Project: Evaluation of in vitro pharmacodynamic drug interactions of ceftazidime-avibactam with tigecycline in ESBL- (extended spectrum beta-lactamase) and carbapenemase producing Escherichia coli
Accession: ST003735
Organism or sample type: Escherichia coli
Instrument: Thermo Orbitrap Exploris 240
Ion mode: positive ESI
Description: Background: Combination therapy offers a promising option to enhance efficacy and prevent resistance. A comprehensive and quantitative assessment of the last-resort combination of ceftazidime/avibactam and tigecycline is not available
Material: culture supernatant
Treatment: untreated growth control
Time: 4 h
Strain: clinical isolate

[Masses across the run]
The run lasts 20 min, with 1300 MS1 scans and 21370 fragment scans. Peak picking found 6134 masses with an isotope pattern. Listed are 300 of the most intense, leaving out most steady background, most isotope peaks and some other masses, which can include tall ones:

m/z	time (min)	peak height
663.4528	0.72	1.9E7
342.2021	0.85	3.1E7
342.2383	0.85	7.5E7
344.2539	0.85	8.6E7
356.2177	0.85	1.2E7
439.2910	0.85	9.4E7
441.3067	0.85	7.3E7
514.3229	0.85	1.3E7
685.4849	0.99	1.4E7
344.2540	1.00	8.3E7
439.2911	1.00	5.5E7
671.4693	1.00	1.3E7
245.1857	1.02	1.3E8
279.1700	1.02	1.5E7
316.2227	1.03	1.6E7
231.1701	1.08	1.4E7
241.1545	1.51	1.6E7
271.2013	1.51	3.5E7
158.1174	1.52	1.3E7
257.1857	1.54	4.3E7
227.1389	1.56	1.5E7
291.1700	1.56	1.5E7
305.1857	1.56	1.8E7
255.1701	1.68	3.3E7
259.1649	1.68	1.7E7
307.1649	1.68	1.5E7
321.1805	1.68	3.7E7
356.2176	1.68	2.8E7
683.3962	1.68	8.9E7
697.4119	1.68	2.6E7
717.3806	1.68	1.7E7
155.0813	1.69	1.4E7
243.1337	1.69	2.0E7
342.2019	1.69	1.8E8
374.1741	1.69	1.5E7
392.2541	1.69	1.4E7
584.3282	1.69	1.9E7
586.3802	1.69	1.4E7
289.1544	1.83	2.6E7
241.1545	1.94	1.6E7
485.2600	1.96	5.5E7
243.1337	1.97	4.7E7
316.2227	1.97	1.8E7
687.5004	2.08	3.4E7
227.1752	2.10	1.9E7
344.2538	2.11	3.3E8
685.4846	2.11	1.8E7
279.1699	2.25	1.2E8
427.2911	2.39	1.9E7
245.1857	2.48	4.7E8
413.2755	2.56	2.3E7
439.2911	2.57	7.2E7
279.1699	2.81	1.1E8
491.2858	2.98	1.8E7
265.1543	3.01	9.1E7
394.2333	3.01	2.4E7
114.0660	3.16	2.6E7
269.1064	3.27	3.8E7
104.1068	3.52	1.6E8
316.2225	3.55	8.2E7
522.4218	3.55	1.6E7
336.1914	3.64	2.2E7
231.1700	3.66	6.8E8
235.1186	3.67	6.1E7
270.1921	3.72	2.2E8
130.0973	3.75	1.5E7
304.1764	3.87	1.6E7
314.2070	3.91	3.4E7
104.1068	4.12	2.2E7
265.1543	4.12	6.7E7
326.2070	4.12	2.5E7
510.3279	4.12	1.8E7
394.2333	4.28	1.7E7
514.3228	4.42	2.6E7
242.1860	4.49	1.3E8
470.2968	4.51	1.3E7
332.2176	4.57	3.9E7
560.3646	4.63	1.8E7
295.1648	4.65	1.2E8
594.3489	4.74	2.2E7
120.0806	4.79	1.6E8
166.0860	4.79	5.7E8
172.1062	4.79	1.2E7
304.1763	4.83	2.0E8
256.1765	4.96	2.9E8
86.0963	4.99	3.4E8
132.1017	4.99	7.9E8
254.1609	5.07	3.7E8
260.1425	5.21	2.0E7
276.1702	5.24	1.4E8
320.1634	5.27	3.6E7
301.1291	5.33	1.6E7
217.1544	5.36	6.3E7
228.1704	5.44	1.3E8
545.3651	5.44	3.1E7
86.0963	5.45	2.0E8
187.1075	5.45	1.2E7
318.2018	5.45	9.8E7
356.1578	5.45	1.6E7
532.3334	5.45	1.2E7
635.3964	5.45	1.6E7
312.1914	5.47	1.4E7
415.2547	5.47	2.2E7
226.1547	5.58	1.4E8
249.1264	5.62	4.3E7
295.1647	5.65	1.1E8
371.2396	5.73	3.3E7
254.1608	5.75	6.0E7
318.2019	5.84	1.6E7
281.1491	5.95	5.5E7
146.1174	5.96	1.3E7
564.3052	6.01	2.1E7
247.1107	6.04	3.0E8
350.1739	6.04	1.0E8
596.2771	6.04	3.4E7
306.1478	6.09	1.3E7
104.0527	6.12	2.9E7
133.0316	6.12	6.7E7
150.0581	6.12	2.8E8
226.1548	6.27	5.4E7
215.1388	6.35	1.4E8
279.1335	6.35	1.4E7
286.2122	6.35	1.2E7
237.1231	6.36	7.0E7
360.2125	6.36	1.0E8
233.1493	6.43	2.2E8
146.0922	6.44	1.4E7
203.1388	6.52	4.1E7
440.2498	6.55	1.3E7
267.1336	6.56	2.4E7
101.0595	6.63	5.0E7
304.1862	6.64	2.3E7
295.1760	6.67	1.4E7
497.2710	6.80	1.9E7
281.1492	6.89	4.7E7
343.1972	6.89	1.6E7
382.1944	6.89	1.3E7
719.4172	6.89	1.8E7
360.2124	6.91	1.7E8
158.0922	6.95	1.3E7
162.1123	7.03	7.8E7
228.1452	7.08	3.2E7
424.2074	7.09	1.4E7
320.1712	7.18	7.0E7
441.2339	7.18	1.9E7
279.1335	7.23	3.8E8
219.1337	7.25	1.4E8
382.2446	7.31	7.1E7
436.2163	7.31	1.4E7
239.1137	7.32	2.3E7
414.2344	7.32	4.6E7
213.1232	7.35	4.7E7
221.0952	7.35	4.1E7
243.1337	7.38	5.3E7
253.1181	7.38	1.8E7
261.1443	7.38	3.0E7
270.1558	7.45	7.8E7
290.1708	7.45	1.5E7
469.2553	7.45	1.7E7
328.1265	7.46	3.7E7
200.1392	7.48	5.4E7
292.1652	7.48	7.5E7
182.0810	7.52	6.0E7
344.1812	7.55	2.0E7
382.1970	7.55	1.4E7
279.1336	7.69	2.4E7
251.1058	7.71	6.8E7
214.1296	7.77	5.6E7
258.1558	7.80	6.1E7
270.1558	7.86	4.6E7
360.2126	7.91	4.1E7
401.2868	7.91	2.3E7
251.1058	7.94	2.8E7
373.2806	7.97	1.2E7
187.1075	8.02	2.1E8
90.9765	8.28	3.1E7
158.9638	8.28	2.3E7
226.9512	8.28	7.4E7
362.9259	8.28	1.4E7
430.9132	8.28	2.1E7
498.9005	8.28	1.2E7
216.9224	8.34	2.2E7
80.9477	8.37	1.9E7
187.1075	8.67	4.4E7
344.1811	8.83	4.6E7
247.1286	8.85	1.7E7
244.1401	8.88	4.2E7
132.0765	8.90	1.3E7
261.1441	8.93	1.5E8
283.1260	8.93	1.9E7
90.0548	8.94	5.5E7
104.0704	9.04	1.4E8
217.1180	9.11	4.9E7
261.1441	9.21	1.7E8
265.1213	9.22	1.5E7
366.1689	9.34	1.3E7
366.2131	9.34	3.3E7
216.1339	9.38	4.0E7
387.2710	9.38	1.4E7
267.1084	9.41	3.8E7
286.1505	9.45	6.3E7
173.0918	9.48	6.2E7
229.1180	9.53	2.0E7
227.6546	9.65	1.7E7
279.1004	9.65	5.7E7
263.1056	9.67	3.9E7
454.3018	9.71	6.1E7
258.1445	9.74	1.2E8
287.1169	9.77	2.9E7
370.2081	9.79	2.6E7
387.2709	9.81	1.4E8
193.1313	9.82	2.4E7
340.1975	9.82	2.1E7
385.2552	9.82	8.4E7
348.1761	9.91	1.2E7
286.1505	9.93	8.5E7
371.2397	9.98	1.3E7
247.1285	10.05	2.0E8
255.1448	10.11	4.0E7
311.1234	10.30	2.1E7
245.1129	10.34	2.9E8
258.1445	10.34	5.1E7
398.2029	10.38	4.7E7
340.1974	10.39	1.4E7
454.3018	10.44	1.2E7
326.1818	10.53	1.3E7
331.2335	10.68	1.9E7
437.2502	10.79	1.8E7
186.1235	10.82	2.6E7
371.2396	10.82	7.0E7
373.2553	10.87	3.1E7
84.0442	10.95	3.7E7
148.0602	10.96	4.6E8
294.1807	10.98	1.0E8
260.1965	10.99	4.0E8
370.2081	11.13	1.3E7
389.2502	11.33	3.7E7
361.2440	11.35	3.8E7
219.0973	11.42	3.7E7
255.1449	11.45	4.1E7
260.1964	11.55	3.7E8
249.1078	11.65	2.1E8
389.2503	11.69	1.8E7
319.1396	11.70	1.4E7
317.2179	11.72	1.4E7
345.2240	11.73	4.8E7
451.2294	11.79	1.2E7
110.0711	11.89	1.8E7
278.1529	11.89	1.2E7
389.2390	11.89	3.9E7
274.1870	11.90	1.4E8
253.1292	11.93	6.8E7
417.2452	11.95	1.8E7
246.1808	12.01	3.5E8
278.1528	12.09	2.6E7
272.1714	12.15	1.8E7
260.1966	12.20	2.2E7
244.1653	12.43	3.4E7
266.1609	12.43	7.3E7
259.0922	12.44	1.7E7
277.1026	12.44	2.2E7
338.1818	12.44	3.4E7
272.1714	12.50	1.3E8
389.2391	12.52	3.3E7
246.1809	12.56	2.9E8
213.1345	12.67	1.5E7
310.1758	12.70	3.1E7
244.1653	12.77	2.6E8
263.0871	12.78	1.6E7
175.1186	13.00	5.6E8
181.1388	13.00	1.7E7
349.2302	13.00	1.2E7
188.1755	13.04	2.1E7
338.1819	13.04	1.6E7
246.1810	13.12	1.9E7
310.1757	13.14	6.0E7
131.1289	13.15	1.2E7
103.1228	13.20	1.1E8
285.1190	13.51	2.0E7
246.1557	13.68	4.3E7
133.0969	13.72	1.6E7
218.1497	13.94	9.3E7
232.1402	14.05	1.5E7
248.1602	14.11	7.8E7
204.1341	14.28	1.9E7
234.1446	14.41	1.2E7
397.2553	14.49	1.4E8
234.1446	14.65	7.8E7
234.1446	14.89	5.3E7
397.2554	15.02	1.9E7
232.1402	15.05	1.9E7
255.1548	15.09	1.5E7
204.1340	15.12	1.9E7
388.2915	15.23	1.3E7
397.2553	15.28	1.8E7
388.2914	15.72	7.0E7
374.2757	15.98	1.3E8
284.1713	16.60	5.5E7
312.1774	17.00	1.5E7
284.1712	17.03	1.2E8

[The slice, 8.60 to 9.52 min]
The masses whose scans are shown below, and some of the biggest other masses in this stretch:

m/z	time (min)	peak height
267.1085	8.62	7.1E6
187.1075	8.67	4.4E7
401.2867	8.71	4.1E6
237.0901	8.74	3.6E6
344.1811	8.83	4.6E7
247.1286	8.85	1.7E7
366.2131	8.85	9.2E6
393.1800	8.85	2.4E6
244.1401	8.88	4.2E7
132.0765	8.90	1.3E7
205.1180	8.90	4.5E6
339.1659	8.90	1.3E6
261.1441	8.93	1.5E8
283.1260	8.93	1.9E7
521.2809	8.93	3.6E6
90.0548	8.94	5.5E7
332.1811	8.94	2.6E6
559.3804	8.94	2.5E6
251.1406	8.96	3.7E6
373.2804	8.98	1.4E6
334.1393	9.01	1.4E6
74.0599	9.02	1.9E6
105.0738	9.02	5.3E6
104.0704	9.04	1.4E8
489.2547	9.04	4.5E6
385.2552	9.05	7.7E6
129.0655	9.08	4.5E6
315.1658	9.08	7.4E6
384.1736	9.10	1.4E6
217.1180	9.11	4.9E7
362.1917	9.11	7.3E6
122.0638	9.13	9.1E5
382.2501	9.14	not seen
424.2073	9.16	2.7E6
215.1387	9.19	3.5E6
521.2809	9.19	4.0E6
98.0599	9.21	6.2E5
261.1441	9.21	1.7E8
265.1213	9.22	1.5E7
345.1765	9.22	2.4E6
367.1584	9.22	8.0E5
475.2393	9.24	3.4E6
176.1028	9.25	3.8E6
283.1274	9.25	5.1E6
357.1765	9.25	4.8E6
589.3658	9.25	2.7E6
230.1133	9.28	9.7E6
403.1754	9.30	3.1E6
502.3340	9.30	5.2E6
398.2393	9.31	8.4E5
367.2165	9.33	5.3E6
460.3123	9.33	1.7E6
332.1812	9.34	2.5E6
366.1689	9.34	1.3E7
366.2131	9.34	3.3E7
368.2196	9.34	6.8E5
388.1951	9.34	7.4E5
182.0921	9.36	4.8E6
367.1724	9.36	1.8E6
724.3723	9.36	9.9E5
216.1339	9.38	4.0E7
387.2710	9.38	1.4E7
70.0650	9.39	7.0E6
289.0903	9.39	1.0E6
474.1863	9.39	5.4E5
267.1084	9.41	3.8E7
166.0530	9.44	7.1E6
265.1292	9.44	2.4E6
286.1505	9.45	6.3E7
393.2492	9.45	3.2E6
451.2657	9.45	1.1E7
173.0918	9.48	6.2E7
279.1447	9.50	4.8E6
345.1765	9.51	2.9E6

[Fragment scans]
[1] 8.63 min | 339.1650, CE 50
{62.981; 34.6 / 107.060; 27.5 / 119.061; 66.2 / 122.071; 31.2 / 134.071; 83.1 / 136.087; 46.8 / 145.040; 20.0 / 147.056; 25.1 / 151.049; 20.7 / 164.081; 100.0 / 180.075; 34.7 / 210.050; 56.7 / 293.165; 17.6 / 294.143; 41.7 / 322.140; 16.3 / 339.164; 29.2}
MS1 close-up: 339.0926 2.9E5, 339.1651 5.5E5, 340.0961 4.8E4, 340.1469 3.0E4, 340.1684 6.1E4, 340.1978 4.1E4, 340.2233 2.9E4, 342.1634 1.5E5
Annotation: Likely formula C15H22N4O5 ([M+H]+, ion C15H23N4O5+). (p = 0.86).
Peaks:
- m/z 339.164 C15H23N4O5+ (precursor)
- m/z 322.140 C15H20N3O5+
- m/z 210.050 C8H8N3O4+
- m/z 164.081 C8H10N3O+
- m/z 147.056 C8H7N2O+
- m/z 145.040 C8H5N2O+
- m/z 136.087 C7H10N3+
- m/z 134.071 C7H8N3+
- m/z 122.071 C6H8N3+
- m/z 119.061 C7H7N2+
- m/z 107.060 C6H7N2+

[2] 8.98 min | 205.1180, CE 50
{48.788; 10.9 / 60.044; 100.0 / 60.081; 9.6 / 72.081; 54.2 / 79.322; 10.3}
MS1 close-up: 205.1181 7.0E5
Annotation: Composition C8H17N2O4+; not identified further. (p = 0.99). Likely class: Carboxylic acids and derivatives.
Peaks:
- m/z 72.081 C4H10N+
- m/z 60.081 C3H10N+
- m/z 60.044 C2H6NO+

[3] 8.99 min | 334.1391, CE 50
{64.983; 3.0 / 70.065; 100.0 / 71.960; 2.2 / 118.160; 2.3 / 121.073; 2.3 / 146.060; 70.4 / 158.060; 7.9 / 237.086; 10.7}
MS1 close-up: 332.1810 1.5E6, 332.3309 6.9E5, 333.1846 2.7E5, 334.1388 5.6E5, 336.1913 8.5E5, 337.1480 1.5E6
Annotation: Likely formula C16H19N3O5 ([M+H]+, ion C16H20N3O5+). (p = 0.87).
Possible structures for C16H19N3O5 [M+H]+ (probability):
- O=C(O)C(CC1(O)C(=O)Nc2ccccc21)NC(=O)C1CCCN1 (in silico) (0.16)
- none of these (0.84)
Peaks:
- m/z 237.086 C11H13N2O4+
- m/z 158.060 C10H8NO+
- m/z 146.060 C9H8NO+
- m/z 70.065 C4H8N+

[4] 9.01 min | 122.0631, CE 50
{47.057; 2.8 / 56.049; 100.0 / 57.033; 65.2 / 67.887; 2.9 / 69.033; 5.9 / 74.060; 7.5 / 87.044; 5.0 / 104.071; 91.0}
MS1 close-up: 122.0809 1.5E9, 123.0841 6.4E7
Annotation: Composition C4H12NOS+; not identified further. This ion alone may not settle the call. (p = 0.94).
Peaks:
- m/z 74.060 C3H8NO+
- m/z 57.033 C3H5O+
- m/z 56.049 C3H6N+

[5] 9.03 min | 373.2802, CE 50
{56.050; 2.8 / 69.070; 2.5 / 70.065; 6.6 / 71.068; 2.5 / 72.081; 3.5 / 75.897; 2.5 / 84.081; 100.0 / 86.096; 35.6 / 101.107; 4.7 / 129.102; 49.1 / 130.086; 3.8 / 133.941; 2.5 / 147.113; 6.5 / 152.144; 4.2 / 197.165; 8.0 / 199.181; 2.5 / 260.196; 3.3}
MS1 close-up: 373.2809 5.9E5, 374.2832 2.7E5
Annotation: Tentative: isoleucylisoleucyllysine (C18H36N4O4, [M+H]+), CCC(C)C(N)C(=O)NC(C(=O)NC(CCCCN)C(=O)O)C(C)CC, or a close isomer.
Peaks:
- m/z 260.196 C12H26N3O3+
- m/z 199.181 C11H23N2O+
- m/z 147.113 C6H15N2O2+
- m/z 130.086 C6H12NO2+
- m/z 129.102 C6H13N2O+
- m/z 101.107 C5H13N2+
- m/z 86.096 C5H12N+
- m/z 84.081 C5H10N+
- m/z 72.081 C4H10N+
- m/z 70.065 C4H8N+

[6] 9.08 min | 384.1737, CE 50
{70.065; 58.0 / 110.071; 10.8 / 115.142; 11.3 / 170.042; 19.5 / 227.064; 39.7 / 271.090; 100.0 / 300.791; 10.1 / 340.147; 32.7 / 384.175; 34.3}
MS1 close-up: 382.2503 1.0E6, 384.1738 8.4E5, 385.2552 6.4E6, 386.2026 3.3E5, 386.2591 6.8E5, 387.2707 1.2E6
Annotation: Likely formula C15H27N3O7 ([M+Na]+, ion C15H27N3NaO7+). (p = 0.93).
Peaks:
- m/z 384.175 C15H27N3NaO7+ (precursor)
- m/z 340.147 C13H23N3NaO6+
- m/z 271.090 C9H16N2NaO6+
- m/z 227.064 C7H12N2NaO5+
- m/z 170.042 C5H9NNaO4+
- m/z 110.071 C5H8N3+
- m/z 70.065 C4H8N+

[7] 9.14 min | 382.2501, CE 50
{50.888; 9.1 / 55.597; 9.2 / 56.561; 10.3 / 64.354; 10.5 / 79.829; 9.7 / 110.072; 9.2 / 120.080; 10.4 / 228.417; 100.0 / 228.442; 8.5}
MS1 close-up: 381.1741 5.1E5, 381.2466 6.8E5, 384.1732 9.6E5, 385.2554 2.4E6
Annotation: Best ion formula, uncertain: C17H34N4NaO4+. What was isolated is the M+1 isotope of that ion.

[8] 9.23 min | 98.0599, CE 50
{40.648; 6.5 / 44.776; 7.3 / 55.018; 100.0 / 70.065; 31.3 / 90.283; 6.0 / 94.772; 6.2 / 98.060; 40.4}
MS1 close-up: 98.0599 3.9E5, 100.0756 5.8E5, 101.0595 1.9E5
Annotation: Composition C5H8NO+; not identified further. (p = 0.99).
Peaks:
- m/z 98.060 C5H8NO+ (precursor)
- m/z 70.065 C4H8N+
- m/z 55.018 C3H3O+

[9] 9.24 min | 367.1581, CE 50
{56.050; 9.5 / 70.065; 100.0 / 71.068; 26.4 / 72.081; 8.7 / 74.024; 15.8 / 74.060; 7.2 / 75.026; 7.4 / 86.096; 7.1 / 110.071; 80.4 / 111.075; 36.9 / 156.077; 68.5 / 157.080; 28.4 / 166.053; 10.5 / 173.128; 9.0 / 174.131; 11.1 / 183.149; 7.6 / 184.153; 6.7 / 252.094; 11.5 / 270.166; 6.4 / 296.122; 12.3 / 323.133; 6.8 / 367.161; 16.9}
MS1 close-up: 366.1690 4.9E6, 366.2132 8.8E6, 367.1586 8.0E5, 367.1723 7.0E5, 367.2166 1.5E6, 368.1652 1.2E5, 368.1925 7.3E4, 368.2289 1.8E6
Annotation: Likely formula C14H24N4O6 ([M+Na]+, ion C14H24N4NaO6+). This ion alone may not settle the call. (p = 0.93).
Peaks:
- m/z 367.161 C14H24N4NaO6+ (precursor)
- m/z 323.133 C12H20N4NaO5+
- m/z 296.122 C11H19N3NaO5+
- m/z 183.149 C10H19N2O+
- m/z 173.128 C8H17N2O2+
- m/z 166.053 C11H6N2+•
- m/z 156.077 C6H10N3O2+
- m/z 110.071 C5H8N3+
- m/z 86.096 C5H12N+
- m/z 74.060 C3H8NO+
- m/z 74.024 C2H4NO2+
- m/z 72.081 C4H10N+
- m/z 70.065 C4H8N+
- m/z 56.050 C3H6N+

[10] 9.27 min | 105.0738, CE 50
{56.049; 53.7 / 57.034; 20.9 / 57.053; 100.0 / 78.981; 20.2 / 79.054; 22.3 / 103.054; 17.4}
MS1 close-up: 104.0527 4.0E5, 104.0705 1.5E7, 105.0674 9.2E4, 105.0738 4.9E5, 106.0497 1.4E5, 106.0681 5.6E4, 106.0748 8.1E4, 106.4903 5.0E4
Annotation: Composition C4H10NO2+; not identified further. What was isolated is the M+1 isotope of that ion.

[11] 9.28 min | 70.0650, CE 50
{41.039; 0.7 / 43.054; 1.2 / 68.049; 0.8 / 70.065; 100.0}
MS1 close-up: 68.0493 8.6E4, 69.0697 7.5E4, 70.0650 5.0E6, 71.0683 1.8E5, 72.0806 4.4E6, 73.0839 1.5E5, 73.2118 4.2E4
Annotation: Composition C4H8N+; not identified further. (p = 0.99).
Peaks:
- m/z 70.065 C4H8N+ (precursor)
- m/z 43.054 C3H7+
- m/z 41.039 C3H5+

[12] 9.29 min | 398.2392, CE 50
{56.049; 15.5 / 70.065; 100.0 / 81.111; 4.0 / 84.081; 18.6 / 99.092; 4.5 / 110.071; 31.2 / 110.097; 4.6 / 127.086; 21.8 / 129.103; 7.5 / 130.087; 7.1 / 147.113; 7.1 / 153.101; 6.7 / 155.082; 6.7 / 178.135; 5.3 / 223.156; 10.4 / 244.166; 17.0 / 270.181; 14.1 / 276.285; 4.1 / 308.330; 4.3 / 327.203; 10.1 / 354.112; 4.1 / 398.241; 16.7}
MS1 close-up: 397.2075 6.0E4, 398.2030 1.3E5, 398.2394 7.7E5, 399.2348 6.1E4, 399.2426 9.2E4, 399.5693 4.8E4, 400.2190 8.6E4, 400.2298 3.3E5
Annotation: Likely formula C18H31N5O5 ([M+H]+, ion C18H32N5O5+). (p = 0.89).
Possible structures for C18H31N5O5 [M+H]+ (probability):
- NCCCCC(NC(=O)C1CCCN1C(=O)C1CCCN1C(=O)CN)C(=O)O (in silico) (0.13)
- NCCCCC(NC(=O)C1CCCN1C(=O)CNC(=O)C1CCCN1)C(=O)O (in silico) (0.04)
- none of these (0.83)
Peaks:
- m/z 398.241 C18H32N5O5+ (precursor)
- m/z 327.203 C15H27N4O4+
- m/z 270.181 C13H24N3O3+
- m/z 244.166 C11H22N3O3+
- m/z 223.156 C11H19N4O+
- m/z 155.082 C7H11N2O2+
- m/z 153.101 C8H13N2O+
- m/z 147.113 C6H15N2O2+
- m/z 130.087 C6H12NO2+
- m/z 129.103 C6H13N2O+
- m/z 127.086 C6H11N2O+
- m/z 110.097 C7H12N+
- m/z 110.071 C5H8N3+
- m/z 99.092 C5H11N2+
- m/z 84.081 C5H10N+
- m/z 70.065 C4H8N+
- m/z 56.049 C3H6N+

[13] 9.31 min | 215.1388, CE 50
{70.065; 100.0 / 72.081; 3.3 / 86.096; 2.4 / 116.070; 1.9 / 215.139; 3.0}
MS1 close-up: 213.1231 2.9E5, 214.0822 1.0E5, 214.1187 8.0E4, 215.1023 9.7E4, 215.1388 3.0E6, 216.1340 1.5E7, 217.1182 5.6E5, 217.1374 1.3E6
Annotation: [M+H]+ of C10H18N2O3; probably H-Pro-Val-OH, CC(C)C(NC(=O)C1CCCN1)C(=O)O or a near isomer. (p = 0.78).
Peaks:
- m/z 215.139 C10H19N2O3+ (precursor)
- m/z 70.065 C4H8N+

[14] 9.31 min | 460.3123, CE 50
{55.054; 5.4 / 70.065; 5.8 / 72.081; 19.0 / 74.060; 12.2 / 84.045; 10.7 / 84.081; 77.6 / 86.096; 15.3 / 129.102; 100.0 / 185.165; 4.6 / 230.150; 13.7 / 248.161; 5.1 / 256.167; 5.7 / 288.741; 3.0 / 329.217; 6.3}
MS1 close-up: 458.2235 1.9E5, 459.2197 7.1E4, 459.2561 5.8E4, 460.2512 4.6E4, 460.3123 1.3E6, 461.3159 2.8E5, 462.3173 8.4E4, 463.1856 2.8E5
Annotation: Likely formula C21H41N5O6 ([M+H]+, ion C21H42N5O6+). (p = 0.88).
Possible structures for C21H41N5O6 [M+H]+ (probability):
- CC(C)CC(NC(=O)C(NC(=O)C(N)CCCCN)C(C)C)C(=O)NC(C(=O)O)C(C)O (in silico) (0.08)
- CCC(C)C(NC(=O)C(NC(=O)C(N)CCCCN)C(C)C)C(=O)NC(C(=O)O)C(C)O (in silico) (0.03)
- none of these (0.89)
Peaks:
- m/z 329.217 C15H29N4O4+
- m/z 248.161 C10H22N3O4+
- m/z 230.150 C10H20N3O3+
- m/z 185.165 C10H21N2O+
- m/z 129.102 C6H13N2O+
- m/z 86.096 C5H12N+
- m/z 84.081 C5H10N+
- m/z 84.045 C4H6NO+
- m/z 74.060 C3H8NO+
- m/z 72.081 C4H10N+
- m/z 70.065 C4H8N+
- m/z 55.054 C4H7+

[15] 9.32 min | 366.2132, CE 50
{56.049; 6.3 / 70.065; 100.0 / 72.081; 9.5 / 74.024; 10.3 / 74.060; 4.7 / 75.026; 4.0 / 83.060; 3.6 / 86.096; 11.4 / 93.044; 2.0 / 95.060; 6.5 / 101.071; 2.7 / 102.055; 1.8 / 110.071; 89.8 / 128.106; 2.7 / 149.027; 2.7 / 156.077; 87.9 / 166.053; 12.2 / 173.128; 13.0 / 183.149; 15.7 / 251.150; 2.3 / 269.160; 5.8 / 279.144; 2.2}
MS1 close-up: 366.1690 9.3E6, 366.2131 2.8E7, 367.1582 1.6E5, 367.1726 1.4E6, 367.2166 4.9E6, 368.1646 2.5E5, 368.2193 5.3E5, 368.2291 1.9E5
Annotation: [M+H]+ of C17H27N5O4; a weak lead is CCC(C)C(NC(=O)C1CCCN1)C(=O)NC(Cc1cnc[nH]1)C(=O)O or something close to it. (p = 0.51).
Possible structures for C17H27N5O4 [M+H]+ (probability):
- CCC(C)C(NC(=O)C1CCCN1)C(=O)NC(Cc1cnc[nH]1)C(=O)O (0.18)
- CC(C)CC(NC(=O)C1CCCN1)C(=O)NC(Cc1cnc[nH]1)C(=O)O (0.08)
- none of these (0.74)
Peaks:
- m/z 269.160 C12H21N4O3+
- m/z 183.149 C10H19N2O+
- m/z 173.128 C8H17N2O2+
- m/z 166.053 C11H6N2+•
- m/z 156.077 C6H10N3O2+
- m/z 110.071 C5H8N3+
- m/z 95.060 C5H7N2+
- m/z 86.096 C5H12N+
- m/z 74.060 C3H8NO+
- m/z 74.024 C2H4NO2+
- m/z 72.081 C4H10N+
- m/z 70.065 C4H8N+
- m/z 56.049 C3H6N+

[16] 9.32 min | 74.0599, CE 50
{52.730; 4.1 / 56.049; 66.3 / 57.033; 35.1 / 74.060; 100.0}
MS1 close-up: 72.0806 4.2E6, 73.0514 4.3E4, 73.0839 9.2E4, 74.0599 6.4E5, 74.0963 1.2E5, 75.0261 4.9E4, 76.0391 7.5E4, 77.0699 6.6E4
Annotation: Likely formula C3H7NO ([M+H]+, ion C3H8NO+). (p = 0.89).
Possible structures for C3H7NO [M+H]+ (probability):
- Aminoacetone, CC(=O)CN (0.22)
- Propanamide, CCC(N)=O (0.09)
- 2-aminoprop-2-en-1-ol, C=C(N)CO (0.03)
- none of these (0.66)
Peaks:
- m/z 74.060 C3H8NO+ (precursor)
- m/z 57.033 C3H5O+
- m/z 56.049 C3H6N+

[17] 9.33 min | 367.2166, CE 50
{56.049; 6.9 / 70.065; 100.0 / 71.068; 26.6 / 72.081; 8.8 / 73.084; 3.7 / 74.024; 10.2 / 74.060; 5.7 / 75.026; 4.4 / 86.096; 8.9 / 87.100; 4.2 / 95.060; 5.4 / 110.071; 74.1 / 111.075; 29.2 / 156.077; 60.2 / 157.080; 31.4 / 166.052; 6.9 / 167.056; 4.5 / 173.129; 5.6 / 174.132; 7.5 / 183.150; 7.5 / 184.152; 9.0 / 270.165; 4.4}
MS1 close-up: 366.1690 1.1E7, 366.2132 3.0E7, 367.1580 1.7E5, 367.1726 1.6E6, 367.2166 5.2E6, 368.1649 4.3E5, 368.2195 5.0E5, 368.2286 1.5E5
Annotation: [M+H]+ of C17H27N5O4; a weak lead is CCC(C)C(NC(=O)C1CCCN1)C(=O)NC(Cc1cnc[nH]1)C(=O)O or something close to it. What was isolated is the M+1 isotope of that ion. (p = 0.50)

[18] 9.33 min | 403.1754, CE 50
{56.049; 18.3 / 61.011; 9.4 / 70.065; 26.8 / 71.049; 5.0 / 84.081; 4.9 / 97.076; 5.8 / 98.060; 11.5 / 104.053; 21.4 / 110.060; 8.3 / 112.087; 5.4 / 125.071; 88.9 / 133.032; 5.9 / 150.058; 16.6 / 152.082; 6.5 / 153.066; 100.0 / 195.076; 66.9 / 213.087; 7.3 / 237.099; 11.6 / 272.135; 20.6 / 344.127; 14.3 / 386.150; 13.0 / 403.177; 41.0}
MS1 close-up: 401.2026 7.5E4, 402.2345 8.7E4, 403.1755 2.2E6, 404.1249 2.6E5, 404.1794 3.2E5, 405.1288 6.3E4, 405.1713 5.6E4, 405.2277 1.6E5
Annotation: Ranked ion formulas (unconfirmed): C15H27N6O5S+, score 0.59; C23H23N4O3+, score 0.40. Top candidate: [M+H]+ of C15H26N6O5S. Under C15H27N6O5S+: assigned product ions: 344.127 C14H22N3O5S+, 272.135 C10H18N5O4+, 213.087 C9H13N2O4+, 195.076 C9H11N2O3+, 153.066 C7H9N2O2+, 152.082 C7H10N3O+, 150.058 C5H12NO2S+, 133.032 C5H9O2S+, 125.071 C6H9N2O+, 112.087 C5H10N3+, 110.060 C6H8NO+, 104.053 C4H10NS+, 98.060 C5H8NO+, 97.076 C5H9N2+, 84.081 C5H10N+, 71.049 C4H7O+, 70.065 C4H8N+, 61.011 C2H5S+, 56.049 C3H6N+.

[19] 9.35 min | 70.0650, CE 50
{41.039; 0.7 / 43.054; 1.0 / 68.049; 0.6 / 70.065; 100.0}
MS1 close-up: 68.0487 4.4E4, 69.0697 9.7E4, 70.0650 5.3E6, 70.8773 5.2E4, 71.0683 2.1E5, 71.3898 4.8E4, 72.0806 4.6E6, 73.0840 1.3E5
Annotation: Composition C4H8N+; not identified further. (p = 0.99).
Peaks:
- m/z 70.065 C4H8N+ (precursor)
- m/z 43.054 C3H7+
- m/z 41.039 C3H5+

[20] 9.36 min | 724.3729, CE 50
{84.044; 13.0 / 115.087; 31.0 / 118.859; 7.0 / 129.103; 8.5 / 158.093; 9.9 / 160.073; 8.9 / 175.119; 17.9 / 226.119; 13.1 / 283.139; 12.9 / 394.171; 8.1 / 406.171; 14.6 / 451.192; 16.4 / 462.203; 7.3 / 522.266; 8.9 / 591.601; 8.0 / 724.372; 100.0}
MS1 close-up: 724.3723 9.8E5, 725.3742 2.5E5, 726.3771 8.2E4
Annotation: Best ion formula, uncertain: C30H50N11O10+. (p = 0.65).
Possible structures for C30H49N11O10 [M+H]+ (probability):
- CC(C)C(NC(=O)CNC(=O)C(CCC(N)=O)NC(=O)C1CCCN1C(=O)CNC(=O)C1CCC(=O)N1)C(=O)NC(CCCNC(=N)N)C(=O)O (in silico) (0.13)
- none of these (0.87)
Peaks:
- m/z 724.372 C30H50N11O10+ (precursor)
- m/z 522.266 C23H36N7O7+
- m/z 283.139 C11H23O8+
- m/z 226.119 C10H16N3O3+
- m/z 175.119 C6H15N4O2+
- m/z 129.103 C6H13N2O+
- m/z 115.087 C5H11N2O+
- m/z 84.044 C4H6NO+

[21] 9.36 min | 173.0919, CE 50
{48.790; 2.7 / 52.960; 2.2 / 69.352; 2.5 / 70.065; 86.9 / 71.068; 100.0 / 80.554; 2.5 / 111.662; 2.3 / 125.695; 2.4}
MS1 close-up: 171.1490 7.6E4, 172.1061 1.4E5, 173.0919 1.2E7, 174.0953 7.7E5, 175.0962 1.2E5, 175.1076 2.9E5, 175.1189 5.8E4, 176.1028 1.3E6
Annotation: Likely formula C7H12N2O3 ([M+H]+, ion C7H13N2O3+). Much of the strong signal is not assigned to this ion.

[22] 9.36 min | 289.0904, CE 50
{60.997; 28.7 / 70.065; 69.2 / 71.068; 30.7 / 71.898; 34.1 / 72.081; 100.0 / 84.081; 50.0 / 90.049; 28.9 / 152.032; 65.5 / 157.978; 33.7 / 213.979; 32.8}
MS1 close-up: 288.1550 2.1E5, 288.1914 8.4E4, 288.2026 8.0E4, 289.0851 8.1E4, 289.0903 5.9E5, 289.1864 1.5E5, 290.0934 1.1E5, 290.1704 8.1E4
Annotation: Best ion formula, uncertain: C11H14N4NaO4+. A better scan would help confirm this. (p = 0.71).
Possible structures for C11H14N4O4 [M+Na]+ (probability):
- O=C1CCC(C(=O)NC(Cc2cnc[nH]2)C(=O)O)N1 (0.28)
- none of these (0.72)
Peaks:
- m/z 152.032 C5H7NNaO3+
- m/z 84.081 C5H10N+
- m/z 72.081 C4H10N+
- m/z 70.065 C4H8N+

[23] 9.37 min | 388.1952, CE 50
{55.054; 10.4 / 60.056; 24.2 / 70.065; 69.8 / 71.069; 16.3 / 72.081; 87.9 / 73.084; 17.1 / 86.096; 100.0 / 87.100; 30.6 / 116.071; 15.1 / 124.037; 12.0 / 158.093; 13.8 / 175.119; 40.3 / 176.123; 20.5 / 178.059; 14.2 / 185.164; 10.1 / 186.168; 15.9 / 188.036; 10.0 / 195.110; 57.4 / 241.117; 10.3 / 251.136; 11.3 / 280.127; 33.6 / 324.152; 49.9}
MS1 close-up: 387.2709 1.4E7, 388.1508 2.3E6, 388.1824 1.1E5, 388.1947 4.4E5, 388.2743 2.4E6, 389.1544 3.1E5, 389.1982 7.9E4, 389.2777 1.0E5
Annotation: [M+Na]+ of C17H27N5O4; a weak lead is CCC(C)C(NC(=O)C1CCCN1)C(=O)NC(Cc1cnc[nH]1)C(=O)O or something close to it. This ion alone may not settle the call. (p = 0.50) The spectrum may be mixed.
Peaks:
- m/z 280.127 C11H19N3NaO4+
- m/z 251.136 C11H20N2NaO3+
- m/z 195.110 C8H16N2NaO2+
- m/z 185.164 C10H21N2O+
- m/z 178.059 C6H9N3NaO2+
- m/z 175.119 C6H15N4O2+
- m/z 158.093 C6H12N3O2+
- m/z 124.037 C4H7NNaO2+
- m/z 116.071 C5H10NO2+
- m/z 86.096 C5H12N+
- m/z 72.081 C4H10N+
- m/z 70.065 C4H8N+
- m/z 55.054 C4H7+

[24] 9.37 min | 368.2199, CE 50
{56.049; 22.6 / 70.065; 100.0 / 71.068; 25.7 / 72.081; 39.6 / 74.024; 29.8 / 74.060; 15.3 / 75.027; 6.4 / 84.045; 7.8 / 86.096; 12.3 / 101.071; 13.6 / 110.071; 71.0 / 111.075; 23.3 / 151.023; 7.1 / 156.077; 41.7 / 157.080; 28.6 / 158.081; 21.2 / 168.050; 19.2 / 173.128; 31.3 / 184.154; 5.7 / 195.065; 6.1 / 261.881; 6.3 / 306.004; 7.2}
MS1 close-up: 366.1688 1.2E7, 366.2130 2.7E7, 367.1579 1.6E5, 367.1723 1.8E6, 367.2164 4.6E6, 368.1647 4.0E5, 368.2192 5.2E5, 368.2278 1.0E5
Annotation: Likely formula C17H27N5O4 ([M+H]+, ion C17H28N5O4+). What was isolated is the M+2 isotope of that ion. (p = 0.74) The spectrum may be mixed.

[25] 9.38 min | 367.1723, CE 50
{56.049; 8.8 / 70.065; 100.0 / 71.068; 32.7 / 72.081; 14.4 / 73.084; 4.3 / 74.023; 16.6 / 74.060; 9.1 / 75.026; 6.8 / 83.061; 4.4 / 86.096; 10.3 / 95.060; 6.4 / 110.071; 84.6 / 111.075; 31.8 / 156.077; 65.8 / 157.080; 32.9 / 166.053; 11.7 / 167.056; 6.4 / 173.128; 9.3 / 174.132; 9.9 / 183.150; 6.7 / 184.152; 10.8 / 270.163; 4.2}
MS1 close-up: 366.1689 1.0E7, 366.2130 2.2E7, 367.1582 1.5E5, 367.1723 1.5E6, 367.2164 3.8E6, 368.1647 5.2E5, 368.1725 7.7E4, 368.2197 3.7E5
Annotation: Likely formula C14H27N3O6S ([M+H]+, ion C14H28N3O6S+). (p = 0.92) Likely class: Polypeptides. What was isolated is the M+1 isotope of that ion. The spectrum may be mixed.

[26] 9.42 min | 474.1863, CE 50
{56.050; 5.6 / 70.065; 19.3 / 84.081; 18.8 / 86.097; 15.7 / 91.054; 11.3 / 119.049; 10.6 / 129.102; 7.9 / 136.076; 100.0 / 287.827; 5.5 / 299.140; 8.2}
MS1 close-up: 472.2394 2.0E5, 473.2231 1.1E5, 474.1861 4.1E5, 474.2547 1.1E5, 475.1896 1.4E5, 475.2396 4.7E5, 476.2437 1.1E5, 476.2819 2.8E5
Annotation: [M+H]+ of C23H27N3O8; a weak lead is Tyr-Tyr-Glu, NC(Cc1ccc(O)cc1)C(=O)NC(Cc1ccc(O)cc1)C(=O)NC(CCC(=O)O)C(=O)O or something close to it. (p = 0.52).
Possible structures for C23H27N3O8 [M+H]+ (probability):
- Tyr-Tyr-Glu, NC(Cc1ccc(O)cc1)C(=O)NC(Cc1ccc(O)cc1)C(=O)NC(CCC(=O)O)C(=O)O (0.21)
- Tyr-Glu-Tyr, NC(Cc1ccc(O)cc1)C(=O)NC(CCC(=O)O)C(=O)NC(Cc1ccc(O)cc1)C(=O)O (0.03)
- none of these (0.76)
Peaks:
- m/z 136.076 C8H10NO+
- m/z 129.102 C6H13N2O+
- m/z 119.049 C8H7O+
- m/z 91.054 C7H7+
- m/z 86.097 C5H12N+
- m/z 84.081 C5H10N+
- m/z 70.065 C4H8N+
- m/z 56.050 C3H6N+

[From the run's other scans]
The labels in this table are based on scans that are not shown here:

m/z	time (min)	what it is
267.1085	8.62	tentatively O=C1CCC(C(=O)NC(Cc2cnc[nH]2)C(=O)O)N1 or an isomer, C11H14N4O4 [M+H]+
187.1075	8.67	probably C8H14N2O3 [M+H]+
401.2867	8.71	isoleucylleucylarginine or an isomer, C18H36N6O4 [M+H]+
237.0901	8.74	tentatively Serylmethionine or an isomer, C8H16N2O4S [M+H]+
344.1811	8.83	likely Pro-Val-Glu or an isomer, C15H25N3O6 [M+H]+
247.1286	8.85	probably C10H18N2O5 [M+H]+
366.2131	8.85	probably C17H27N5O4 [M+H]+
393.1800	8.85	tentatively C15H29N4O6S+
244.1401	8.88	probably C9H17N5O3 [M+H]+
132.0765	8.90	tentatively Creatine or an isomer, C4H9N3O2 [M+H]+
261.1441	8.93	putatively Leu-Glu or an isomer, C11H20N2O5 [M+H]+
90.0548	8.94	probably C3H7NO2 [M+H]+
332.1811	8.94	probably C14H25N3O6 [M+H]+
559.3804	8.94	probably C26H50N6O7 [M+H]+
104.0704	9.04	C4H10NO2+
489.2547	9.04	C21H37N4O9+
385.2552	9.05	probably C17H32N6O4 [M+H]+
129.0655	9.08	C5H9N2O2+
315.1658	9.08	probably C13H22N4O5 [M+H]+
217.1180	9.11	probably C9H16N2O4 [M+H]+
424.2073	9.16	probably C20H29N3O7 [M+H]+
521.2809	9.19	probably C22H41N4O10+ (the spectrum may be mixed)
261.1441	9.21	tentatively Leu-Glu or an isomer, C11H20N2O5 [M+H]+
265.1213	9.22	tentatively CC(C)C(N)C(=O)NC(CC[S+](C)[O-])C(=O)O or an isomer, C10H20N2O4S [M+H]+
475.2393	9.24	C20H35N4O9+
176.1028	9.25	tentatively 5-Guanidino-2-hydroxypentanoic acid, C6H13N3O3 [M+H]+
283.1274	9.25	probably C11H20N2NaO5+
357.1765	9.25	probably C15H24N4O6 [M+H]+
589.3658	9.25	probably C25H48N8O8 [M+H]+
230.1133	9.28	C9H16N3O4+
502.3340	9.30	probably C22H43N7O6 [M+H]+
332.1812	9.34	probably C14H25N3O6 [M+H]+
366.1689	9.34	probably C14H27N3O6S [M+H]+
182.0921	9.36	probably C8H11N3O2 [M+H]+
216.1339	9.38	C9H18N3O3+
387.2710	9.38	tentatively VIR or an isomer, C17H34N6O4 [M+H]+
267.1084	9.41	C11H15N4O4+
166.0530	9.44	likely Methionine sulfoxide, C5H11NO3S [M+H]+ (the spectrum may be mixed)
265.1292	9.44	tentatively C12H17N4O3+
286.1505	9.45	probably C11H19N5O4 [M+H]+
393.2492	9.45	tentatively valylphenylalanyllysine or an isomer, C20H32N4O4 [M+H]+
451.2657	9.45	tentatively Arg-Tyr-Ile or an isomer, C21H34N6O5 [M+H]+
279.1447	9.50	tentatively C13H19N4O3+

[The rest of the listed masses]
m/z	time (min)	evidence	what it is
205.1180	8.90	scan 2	C8H17N2O4+
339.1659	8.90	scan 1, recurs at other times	probably C15H22N4O5 [M+H]+ (perhaps background, or a peak's tail)
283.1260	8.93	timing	probably [M+Na]+ of the molecule that gives 261.1441 (putatively Leu-Glu or an isomer)
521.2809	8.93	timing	probably [2M+H]+ of the molecule that gives 261.1441 (putatively Leu-Glu or an isomer)
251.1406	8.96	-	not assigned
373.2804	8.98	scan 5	tentatively isoleucylisoleucyllysine or an isomer, C18H36N4O4 [M+H]+
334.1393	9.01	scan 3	probably C16H19N3O5 [M+H]+
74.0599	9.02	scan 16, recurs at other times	probably C3H7NO [M+H]+ (perhaps background, or a peak's tail)
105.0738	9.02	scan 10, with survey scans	probably an isotope peak of 104.0704
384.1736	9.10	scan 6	probably C15H27N3O7 [M+Na]+
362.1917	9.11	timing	probably [M+H]+ of the molecule that gives 384.1736 (C15H27N3O7)
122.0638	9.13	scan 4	probably C4H12NOS+
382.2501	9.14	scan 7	perhaps an isotope peak of C17H34N4NaO4+ (not in the survey scan, so doubtful)
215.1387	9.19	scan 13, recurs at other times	likely H-Pro-Val-OH or an isomer, C10H18N2O3 [M+H]+ (perhaps background, or a peak's tail)
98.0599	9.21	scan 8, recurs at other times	C5H8NO+ (perhaps background, or a peak's tail)
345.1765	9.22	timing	probably [M+H]+ of the molecule that gives 367.1584 (C14H24N4O6)
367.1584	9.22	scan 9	probably C14H24N4O6 [M+Na]+
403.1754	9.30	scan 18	not assigned
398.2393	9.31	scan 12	probably C18H31N5O5 [M+H]+
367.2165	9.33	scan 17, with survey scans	probably an isotope peak of 366.2131
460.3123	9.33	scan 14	probably C21H41N5O6 [M+H]+
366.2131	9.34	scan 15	tentatively CCC(C)C(NC(=O)C1CCCN1)C(=O)NC(Cc1cnc[nH]1)C(=O)O or an isomer, C17H27N5O4 [M+H]+
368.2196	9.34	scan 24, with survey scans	probably an isotope peak of 366.2131
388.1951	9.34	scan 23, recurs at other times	tentatively CCC(C)C(NC(=O)C1CCCN1)C(=O)NC(Cc1cnc[nH]1)C(=O)O or an isomer, C17H27N5O4 [M+Na]+ (the spectrum may be mixed) (perhaps background, or a peak's tail)
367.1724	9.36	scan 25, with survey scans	probably an isotope peak of 366.1689
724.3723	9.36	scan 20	tentatively C30H50N11O10+
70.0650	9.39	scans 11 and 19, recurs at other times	C4H8N+ (perhaps background, or a peak's tail)
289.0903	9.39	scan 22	tentatively C11H14N4NaO4+
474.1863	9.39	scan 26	tentatively Tyr-Tyr-Glu or an isomer, C23H27N3O8 [M+H]+
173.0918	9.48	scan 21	probably C7H12N2O3 [M+H]+ (the spectrum may be mixed)
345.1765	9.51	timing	probably [2M+H]+ of the molecule that gives 173.0918 (C7H12N2O3)

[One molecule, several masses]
- At 8.93 min, 3 masses probably come from one molecule, putatively Leu-Glu or an isomer (C11H20N2O5): 261.1441 [M+H]+, 283.1260 [M+Na]+ and 521.2809 [2M+H]+.
- At 9.10 min, 2 masses probably come from one molecule, C15H27N3O7: 384.1736 [M+Na]+ and 362.1917 [M+H]+.
- At 9.22 min, 2 masses probably come from one molecule, C14H24N4O6: 367.1584 [M+Na]+ and 345.1765 [M+H]+.
- At 9.48 min, 2 masses probably come from one molecule, C7H12N2O3: 173.0918 [M+H]+ and 345.1765 [2M+H]+.